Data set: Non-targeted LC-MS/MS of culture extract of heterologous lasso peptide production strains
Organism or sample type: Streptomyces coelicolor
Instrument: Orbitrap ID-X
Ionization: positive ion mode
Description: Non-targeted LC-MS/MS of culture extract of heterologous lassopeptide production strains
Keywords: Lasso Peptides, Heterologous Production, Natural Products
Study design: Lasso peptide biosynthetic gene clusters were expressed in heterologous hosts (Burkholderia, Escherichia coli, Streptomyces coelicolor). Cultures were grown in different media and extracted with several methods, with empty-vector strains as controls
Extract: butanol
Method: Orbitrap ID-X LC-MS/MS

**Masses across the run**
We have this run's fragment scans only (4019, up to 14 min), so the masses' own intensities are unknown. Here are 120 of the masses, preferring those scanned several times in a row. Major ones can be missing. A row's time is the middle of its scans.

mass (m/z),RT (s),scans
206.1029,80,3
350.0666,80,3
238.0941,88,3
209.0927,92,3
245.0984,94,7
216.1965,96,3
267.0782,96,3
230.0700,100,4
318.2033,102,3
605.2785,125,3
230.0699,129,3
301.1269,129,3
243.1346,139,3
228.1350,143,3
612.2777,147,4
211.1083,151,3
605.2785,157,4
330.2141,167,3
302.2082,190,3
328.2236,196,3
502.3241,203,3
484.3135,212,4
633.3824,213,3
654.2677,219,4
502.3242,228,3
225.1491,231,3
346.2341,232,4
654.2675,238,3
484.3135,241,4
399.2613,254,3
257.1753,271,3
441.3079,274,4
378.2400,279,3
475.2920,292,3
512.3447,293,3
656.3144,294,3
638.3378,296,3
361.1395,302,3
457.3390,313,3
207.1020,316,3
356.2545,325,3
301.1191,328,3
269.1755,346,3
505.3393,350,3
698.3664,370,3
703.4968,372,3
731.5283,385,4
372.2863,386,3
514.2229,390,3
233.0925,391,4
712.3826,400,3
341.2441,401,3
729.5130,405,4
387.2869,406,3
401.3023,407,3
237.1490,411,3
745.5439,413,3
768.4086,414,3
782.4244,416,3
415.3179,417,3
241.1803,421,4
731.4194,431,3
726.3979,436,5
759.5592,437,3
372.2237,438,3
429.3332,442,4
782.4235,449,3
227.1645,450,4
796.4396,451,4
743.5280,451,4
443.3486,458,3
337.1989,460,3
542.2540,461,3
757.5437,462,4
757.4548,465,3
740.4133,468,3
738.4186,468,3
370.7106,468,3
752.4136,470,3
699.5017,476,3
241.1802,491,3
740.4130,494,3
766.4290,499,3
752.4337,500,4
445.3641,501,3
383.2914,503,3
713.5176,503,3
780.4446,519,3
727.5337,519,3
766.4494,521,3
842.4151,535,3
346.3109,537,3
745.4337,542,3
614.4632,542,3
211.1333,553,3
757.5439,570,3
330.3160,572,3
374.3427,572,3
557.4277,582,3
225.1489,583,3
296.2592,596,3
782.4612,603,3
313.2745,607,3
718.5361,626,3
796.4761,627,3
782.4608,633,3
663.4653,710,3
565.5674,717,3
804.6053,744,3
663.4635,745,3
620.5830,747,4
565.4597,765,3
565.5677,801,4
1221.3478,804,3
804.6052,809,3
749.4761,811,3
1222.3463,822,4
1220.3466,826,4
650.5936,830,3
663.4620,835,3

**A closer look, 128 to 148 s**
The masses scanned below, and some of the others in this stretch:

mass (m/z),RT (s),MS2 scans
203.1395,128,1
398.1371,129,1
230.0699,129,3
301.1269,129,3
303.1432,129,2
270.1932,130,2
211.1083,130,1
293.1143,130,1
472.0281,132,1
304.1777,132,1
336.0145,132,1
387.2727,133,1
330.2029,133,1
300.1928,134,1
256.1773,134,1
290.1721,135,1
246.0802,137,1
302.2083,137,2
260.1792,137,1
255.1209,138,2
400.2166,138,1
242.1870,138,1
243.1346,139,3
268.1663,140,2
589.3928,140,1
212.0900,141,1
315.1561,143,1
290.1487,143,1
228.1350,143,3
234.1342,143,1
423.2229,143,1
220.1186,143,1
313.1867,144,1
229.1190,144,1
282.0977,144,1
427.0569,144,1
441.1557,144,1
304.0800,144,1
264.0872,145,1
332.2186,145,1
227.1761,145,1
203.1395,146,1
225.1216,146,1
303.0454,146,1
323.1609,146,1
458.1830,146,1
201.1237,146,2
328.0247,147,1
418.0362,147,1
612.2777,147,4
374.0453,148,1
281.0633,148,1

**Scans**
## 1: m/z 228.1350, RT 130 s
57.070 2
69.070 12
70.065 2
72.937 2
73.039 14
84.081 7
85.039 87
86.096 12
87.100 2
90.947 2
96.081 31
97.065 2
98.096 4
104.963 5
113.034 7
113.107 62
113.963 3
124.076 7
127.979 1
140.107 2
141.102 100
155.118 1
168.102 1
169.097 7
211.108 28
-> Likely formula C10H17N3O3 ([M+H]+, ion C10H18N3O3+). Confidence 0.87.
Peaks:
- 69.070 = C5H9+
- 73.039 = C2H5N2O+
- 84.081 = C5H10N+
- 85.039 = C3H5N2O+
- 86.096 = C5H12N+
- 96.081 = C6H10N+
- 98.096 = C6H12N+
- 113.034 = C4H5N2O2+
- 113.107 = C6H13N2+
- 124.076 = C7H10NO+
- 141.102 = C7H13N2O+ (loss of C3H5NO2)
- 169.097 = C8H13N2O2+ (loss of C2H5NO)
- 211.108 = C10H15N2O3+ (loss of NH3)
Structure candidates for C10H17N3O3 [M+H]+, most likely first:
- Cordycedipeptide A, CCC(C)C1NC(=O)C(CC(N)=O)NC1=O (39%)
- CC(C)CC1NC(=O)C(CC(N)=O)NC1=O (20%)
- something else (41%)

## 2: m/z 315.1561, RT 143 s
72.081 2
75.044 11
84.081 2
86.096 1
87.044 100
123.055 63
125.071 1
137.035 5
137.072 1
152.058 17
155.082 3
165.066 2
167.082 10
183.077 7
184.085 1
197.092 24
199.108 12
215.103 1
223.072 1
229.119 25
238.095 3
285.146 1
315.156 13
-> Fragments with one fitting formula: 167.082 C8H11N2O2+, 123.055 C6H7N2O+, 87.044 C4H7O2+, 75.044 C3H7O2+. Ranked ion formulas (unconfirmed): C14H23N2O6+, score 0.32.

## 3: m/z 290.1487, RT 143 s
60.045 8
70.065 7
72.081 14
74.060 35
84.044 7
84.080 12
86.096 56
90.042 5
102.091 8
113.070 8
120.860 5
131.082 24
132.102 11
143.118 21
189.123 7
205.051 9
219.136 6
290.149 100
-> Fragments with one fitting formula: 143.118 C7H15N2O+, 132.102 C6H14NO2+, 131.082 C5H11N2O2+, 113.070 C5H9N2O+, 102.091 C5H12NO+, 86.096 C5H12N+, 84.080 C5H10N+, 84.044 C4H6NO+, 74.060 C3H8NO+, 72.081 C4H10N+, 70.065 C4H8N+, 60.045 C2H6NO+. Possible markers: 86.096 (leucine or isoleucine immonium), 84.080 (lysine or pipecolate immonium).

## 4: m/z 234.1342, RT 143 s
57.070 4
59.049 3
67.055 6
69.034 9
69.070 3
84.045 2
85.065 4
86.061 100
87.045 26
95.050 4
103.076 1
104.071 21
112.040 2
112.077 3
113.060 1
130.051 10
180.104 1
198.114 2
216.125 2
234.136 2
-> Neutral formula C10H19NO5 ([M+H]+); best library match Hopantenic acid, SMILES C(CCNC(=O)C(O)C(C)(C)CO)C(=O)O.
Peaks:
- 57.070 = C4H9+
- 59.049 = C3H7O+
- 67.055 = C5H7+
- 69.034 = C4H5O+
- 69.070 = C5H9+
- 84.045 = C4H6NO+
- 85.065 = C5H9O+
- 86.061 = C4H8NO+
- 87.045 = C4H7O2+ (piece *CCCC(=O)O)
- 95.050 = C6H7O+
- 103.076 = C5H11O2+ (piece *C(O)C(C)(C)CO)
- 104.071 = C4H10NO2+ (piece *NCCCC(=O)O)
- 112.040 = C5H6NO2+
- 112.077 = C6H10NO+
- 113.060 = C6H9O2+
- 130.051 = C5H8NO3+ (piece *C(=O)NCCCC(=O)O)
- 234.136 = C10H20NO5+ precursor

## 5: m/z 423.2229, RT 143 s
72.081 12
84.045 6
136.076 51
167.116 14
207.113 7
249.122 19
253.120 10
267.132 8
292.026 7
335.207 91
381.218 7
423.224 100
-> Fragments with one fitting formula: 136.076 C8H10NO+, 84.045 C4H6NO+, 72.081 C4H10N+. Possible markers: 136.076 (tyrosine immonium).

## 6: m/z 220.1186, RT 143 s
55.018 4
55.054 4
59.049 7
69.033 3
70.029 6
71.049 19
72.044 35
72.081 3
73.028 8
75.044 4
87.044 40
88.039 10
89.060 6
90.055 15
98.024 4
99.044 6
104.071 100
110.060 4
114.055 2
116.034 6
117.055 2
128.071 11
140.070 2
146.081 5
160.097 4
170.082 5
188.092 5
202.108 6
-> Likely formula C9H17NO5 ([M+H]+, ion C9H18NO5+). Confidence 1.00. Likely class: Carboxylic acids and derivatives.
Peaks:
- 55.018 = C3H3O+
- 59.049 = C3H7O+
- 70.029 = C3H4NO+
- 71.049 = C4H7O+
- 72.044 = C3H6NO+
- 73.028 = C3H5O2+
- 75.044 = C3H7O2+
- 87.044 = C4H7O2+
- 88.039 = C3H6NO2+
- 89.060 = C4H9O2+
- 90.055 = C3H8NO2+
- 98.024 = C4H4NO2+
- 99.044 = C5H7O2+
- 104.071 = C4H10NO2+
- 110.060 = C6H8NO+
- 116.034 = C4H6NO3+
- 128.071 = C6H10NO2+ (loss of C3H8O3)
- 146.081 = C6H12NO3+ (loss of C3H6O2)
- 170.082 = C8H12NO3+
- 188.092 = C8H14NO4+ (loss of CH4O)
- 202.108 = C9H16NO4+ (loss of H2O)

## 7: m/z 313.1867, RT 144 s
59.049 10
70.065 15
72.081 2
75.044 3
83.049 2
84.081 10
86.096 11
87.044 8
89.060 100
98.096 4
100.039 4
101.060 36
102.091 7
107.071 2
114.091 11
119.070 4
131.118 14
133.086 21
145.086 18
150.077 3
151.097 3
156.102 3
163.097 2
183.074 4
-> Fragments with one fitting formula: 133.086 C6H13O3+, 131.118 C6H15N2O+, 114.091 C6H12NO+, 102.091 C5H12NO+, 101.060 C5H9O2+, 89.060 C4H9O2+, 87.044 C4H7O2+, 86.096 C5H12N+, 84.081 C5H10N+, 70.065 C4H8N+, 59.049 C3H7O+. Possible markers: 133.086 (polyethylene glycol unit), 89.060 (polyethylene glycol unit), 70.065 (proline immonium).

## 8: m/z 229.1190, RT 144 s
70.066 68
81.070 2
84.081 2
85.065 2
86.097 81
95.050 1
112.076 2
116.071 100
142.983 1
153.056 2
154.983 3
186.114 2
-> Likely formula C10H16N2O4 ([M+H]+, ion C10H17N2O4+). Confidence 0.90. Likely class: Carboxylic acids and derivatives.
Peaks:
- 70.066 = C4H8N+
- 86.097 = C5H12N+
- 116.071 = C5H10NO2+

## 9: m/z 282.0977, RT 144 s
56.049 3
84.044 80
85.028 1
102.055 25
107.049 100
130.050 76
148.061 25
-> Likely formula C13H15NO6 ([M+H]+, ion C13H16NO6+). Confidence 0.99.
Peaks:
- 84.044 = C4H6NO+
- 102.055 = C4H8NO2+
- 107.049 = C7H7O+
- 130.050 = C5H8NO3+
- 148.061 = C5H10NO4+
Structure candidates for C13H15NO6 [M+H]+, most likely first:
- 4-Hydroxyphenylacetylglutamate, O=C(O)CCC(NC(=O)Cc1ccc(O)cc1)C(=O)O (44%)
- something else (56%)

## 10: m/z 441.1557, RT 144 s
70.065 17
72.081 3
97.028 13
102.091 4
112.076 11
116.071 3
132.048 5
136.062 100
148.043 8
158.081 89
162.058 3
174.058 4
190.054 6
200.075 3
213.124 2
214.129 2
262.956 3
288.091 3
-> Fragments with one fitting formula: 158.081 C7H12NO3+, 136.062 C5H6N5+, 112.076 C6H10NO+, 97.028 C5H5O2+, 70.065 C4H8N+. Possible markers: 136.062 (protonated adenine), 70.065 (proline immonium). Ranked ion formulas (unconfirmed): C17H25N6O6S+, score 0.31.

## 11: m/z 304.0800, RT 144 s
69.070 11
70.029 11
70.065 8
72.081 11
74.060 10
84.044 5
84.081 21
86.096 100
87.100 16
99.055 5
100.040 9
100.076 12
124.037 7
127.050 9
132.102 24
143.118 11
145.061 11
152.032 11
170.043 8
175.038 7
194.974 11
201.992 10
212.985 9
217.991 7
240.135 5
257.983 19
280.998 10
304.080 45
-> Comes out with scan 9, and together they fit one molecule, C13H15NO6, as [M+H]+ there and [M+Na]+ here. [M+Na]+ of C13H15NO6; a weak lead is 4-Hydroxyphenylacetylglutamate, O=C(O)CCC(NC(=O)Cc1ccc(O)cc1)C(=O)O or something close to it. Confidence 0.51. Likely class: Carboxylic acids and derivatives. This ion alone may not settle the call.
Peaks:
- 69.070 = C5H9+
- 70.029 = C3H4NO+
- 70.065 = C4H8N+
- 72.081 = C4H10N+
- 74.060 = C3H8NO+
- 84.044 = C4H6NO+
- 84.081 = C5H10N+
- 86.096 = C5H12N+
- 100.040 = C4H6NO2+
- 100.076 = C5H10NO+
- 124.037 = C4H7NNaO2+
- 152.032 = C5H7NNaO3+
- 170.043 = C5H9NNaO4+
- 175.038 = C8H8NaO3+
- 304.080 = C13H15NNaO6+ precursor

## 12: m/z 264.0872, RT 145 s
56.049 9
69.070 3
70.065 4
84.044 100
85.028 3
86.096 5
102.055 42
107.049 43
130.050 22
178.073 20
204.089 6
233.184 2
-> Appears at about the same time as scan 9, and the two masses fit one molecule, C13H15NO6, as [M+H]+ there and [M+H-H2O]+ here. That would make the ion C13H14NO5+.
Peaks:
- 56.049 = C3H6N+
- 70.065 = C4H8N+
- 84.044 = C4H6NO+
- 102.055 = C4H8NO2+
- 107.049 = C7H7O+
- 130.050 = C5H8NO3+
Structure candidates for C13H15NO6 [M+H-H2O]+, most likely first:
- 4-Hydroxyphenylacetylglutamate, O=C(O)CCC(NC(=O)Cc1ccc(O)cc1)C(=O)O (12%)
- something else (88%)

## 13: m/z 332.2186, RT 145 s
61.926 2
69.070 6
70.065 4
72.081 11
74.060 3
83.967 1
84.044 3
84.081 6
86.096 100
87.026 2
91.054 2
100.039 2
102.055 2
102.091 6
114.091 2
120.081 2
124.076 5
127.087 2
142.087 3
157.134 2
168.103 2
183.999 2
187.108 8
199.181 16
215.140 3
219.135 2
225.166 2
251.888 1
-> Likely formula C15H29N3O5 ([M+H]+, ion C15H30N3O5+). Confidence 0.95.
Peaks:
- 69.070 = C5H9+
- 70.065 = C4H8N+
- 72.081 = C4H10N+
- 84.081 = C5H10N+
- 86.096 = C5H12N+
- 102.091 = C5H12NO+
- 124.076 = C7H10NO+
- 187.108 = C8H15N2O3+
- 199.181 = C11H23N2O+
Structure candidates for C15H29N3O5 [M+H]+, most likely first:
- Ile-Ile-Ser, CCC(C)C(N)C(=O)NC(C(=O)NC(CO)C(=O)O)C(C)CC (9%)
- Ile-Leu-Ser, CCC(C)C(N)C(=O)NC(CC(C)C)C(=O)NC(CO)C(=O)O (8%)
- Leu-Ile-Ser, CCC(C)C(NC(=O)C(N)CC(C)C)C(=O)NC(CO)C(=O)O (7%)
- Leu-Leu-Ser, CC(C)CC(N)C(=O)NC(CC(C)C)C(=O)NC(CO)C(=O)O (5%)
- something else (71%)

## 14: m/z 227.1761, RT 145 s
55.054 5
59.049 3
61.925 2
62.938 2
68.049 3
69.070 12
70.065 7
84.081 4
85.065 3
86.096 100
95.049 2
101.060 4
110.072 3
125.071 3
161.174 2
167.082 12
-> The ion is C12H23N2O2+. Confidence 0.99.
Peaks:
- 55.054 = C4H7+
- 69.070 = C5H9+
- 70.065 = C4H8N+
- 86.096 = C5H12N+

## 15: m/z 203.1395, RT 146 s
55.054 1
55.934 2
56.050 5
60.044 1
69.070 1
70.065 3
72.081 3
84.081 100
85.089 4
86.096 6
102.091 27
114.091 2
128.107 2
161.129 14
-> The ion is C9H19N2O3+. Confidence 1.00.
Peaks:
- 56.050 = C3H6N+
- 84.081 = C5H10N+
- 86.096 = C5H12N+
- 102.091 = C5H12NO+
- 161.129 = C7H17N2O2+ (loss of C2H2O)

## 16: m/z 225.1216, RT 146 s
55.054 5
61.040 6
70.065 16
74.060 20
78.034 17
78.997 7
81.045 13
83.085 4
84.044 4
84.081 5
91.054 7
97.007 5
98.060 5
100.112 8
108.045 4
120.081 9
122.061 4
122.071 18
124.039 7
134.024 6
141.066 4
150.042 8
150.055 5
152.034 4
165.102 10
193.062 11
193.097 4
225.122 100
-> Likely formula C9H18N2O3 ([M+Na]+, ion C9H18N2NaO3+). This ion alone may not settle the call. Confidence 0.85.
Peaks:
- 55.054 = C4H7+
- 70.065 = C4H8N+
- 74.060 = C3H8NO+
- 78.034 = C5H4N+
- 81.045 = C4H5N2+
- 83.085 = C6H11+
- 84.044 = C4H6NO+
- 84.081 = C5H10N+
- 91.054 = C7H7+
- 98.060 = C5H8NO+
- 100.112 = C6H14N+
- 108.045 = C6H6NO+
- 120.081 = C8H10N+
- 124.039 = C6H6NO2+
- 141.066 = C6H9N2O2+
- 165.102 = C9H13N2O+
- 225.122 = C9H18N2NaO3+ precursor

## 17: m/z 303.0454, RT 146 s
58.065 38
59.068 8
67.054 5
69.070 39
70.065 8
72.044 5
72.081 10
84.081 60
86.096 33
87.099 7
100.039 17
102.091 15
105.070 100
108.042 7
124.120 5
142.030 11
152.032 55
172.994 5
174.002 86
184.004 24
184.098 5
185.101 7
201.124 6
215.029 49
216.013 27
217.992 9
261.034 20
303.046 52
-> Precursor loses C2H2O to 261.034, C5H7NO3 to 174.002. Fragments with one fitting formula: 105.070 C8H9+, 102.091 C5H12NO+, 100.039 C4H6NO2+, 86.096 C5H12N+, 84.081 C5H10N+, 72.081 C4H10N+, 70.065 C4H8N+, 69.070 C5H9+, 67.054 C5H7+, 58.065 C3H8N+. Possible markers: 86.096 (leucine or isoleucine immonium), 84.081 (lysine or pipecolate immonium).

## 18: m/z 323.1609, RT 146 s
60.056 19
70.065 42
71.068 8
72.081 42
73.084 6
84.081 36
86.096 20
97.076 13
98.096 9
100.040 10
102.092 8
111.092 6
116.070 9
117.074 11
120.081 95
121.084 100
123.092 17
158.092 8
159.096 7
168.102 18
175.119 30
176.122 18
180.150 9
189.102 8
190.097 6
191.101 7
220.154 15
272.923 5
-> Likely formula C16H22N2O5 ([M+H]+, ion C16H23N2O5+). Confidence 0.81.
Peaks:
- 70.065 = C4H8N+
- 72.081 = C4H10N+
- 84.081 = C5H10N+
- 86.096 = C5H12N+
- 97.076 = C5H9N2+
- 98.096 = C6H12N+
- 100.040 = C4H6NO2+
- 102.092 = C5H12NO+
- 111.092 = C6H11N2+
- 116.070 = C5H10NO2+
- 120.081 = C8H10N+
- 168.102 = C9H14NO2+
- 189.102 = C11H13N2O+

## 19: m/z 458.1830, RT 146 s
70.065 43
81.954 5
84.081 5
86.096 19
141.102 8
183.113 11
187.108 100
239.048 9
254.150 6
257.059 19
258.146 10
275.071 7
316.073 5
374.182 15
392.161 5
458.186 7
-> Fragments with one fitting formula: 141.102 C7H13N2O+, 86.096 C5H12N+, 70.065 C4H8N+. Possible markers: 86.096 (leucine or isoleucine immonium), 70.065 (proline immonium). Ranked ion formulas (unconfirmed): C25H24N5O4+, score 0.37.

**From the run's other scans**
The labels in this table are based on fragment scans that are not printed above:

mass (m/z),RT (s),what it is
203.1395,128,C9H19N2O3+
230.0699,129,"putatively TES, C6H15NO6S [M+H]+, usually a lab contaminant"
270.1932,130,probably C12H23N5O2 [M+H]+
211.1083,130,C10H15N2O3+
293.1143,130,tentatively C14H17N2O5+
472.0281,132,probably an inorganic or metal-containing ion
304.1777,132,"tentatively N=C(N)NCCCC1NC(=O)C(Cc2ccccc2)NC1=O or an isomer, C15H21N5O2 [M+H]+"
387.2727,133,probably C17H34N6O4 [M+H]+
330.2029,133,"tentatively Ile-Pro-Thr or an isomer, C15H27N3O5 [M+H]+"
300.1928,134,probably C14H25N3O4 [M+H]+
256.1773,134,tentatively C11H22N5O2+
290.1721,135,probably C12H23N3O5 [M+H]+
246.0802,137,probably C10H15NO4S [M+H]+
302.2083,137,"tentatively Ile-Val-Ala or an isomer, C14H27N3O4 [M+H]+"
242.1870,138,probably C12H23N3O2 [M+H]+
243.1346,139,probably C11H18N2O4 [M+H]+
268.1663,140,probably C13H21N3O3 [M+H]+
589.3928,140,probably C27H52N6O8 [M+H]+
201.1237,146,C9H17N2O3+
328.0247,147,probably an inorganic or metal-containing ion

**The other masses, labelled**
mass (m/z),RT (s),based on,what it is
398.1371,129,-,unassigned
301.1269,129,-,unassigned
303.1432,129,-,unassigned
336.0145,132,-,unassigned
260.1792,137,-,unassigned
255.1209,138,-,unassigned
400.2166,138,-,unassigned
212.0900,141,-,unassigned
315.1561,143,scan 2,unassigned
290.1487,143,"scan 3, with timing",probably [M+Na]+ of the molecule that gives 268.1663 (C13H21N3O3)
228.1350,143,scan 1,probably C10H17N3O3 [M+H]+
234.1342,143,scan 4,"putatively Hopantenic acid, C10H19NO5 [M+H]+"
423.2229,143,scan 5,unassigned
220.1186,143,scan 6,probably C9H17NO5 [M+H]+
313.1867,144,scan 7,unassigned
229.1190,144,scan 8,probably C10H16N2O4 [M+H]+
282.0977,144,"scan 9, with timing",probably [M+H]+ of the molecule that gives 304.0800 (tentatively 4-Hydroxyphenylacetylglutamate or an isomer)
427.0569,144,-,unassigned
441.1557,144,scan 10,unassigned
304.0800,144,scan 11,"tentatively 4-Hydroxyphenylacetylglutamate or an isomer, C13H15NO6 [M+Na]+"
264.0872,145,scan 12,tentatively C13H14NO5+
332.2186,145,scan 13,probably C15H29N3O5 [M+H]+
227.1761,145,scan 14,C12H23N2O2+
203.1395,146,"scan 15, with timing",probably [M+H]+ of the molecule that gives 225.1216 (C9H18N2O3)
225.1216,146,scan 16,probably C9H18N2O3 [M+Na]+
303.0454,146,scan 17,unassigned
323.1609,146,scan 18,probably C16H22N2O5 [M+H]+
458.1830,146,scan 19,unassigned
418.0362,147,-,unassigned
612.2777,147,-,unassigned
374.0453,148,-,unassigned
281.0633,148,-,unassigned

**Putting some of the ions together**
- At 140 s, 2 masses probably come from one molecule, C13H21N3O3: 268.1663 [M+H]+ and 290.1487 [M+Na]+.
- At 144 s, 2 masses probably come from one molecule, tentatively 4-Hydroxyphenylacetylglutamate or an isomer (C13H15NO6): 304.0800 [M+Na]+ and 282.0977 [M+H]+.
- At 146 s, 2 masses probably come from one molecule, C9H18N2O3: 225.1216 [M+Na]+ and 203.1395 [M+H]+.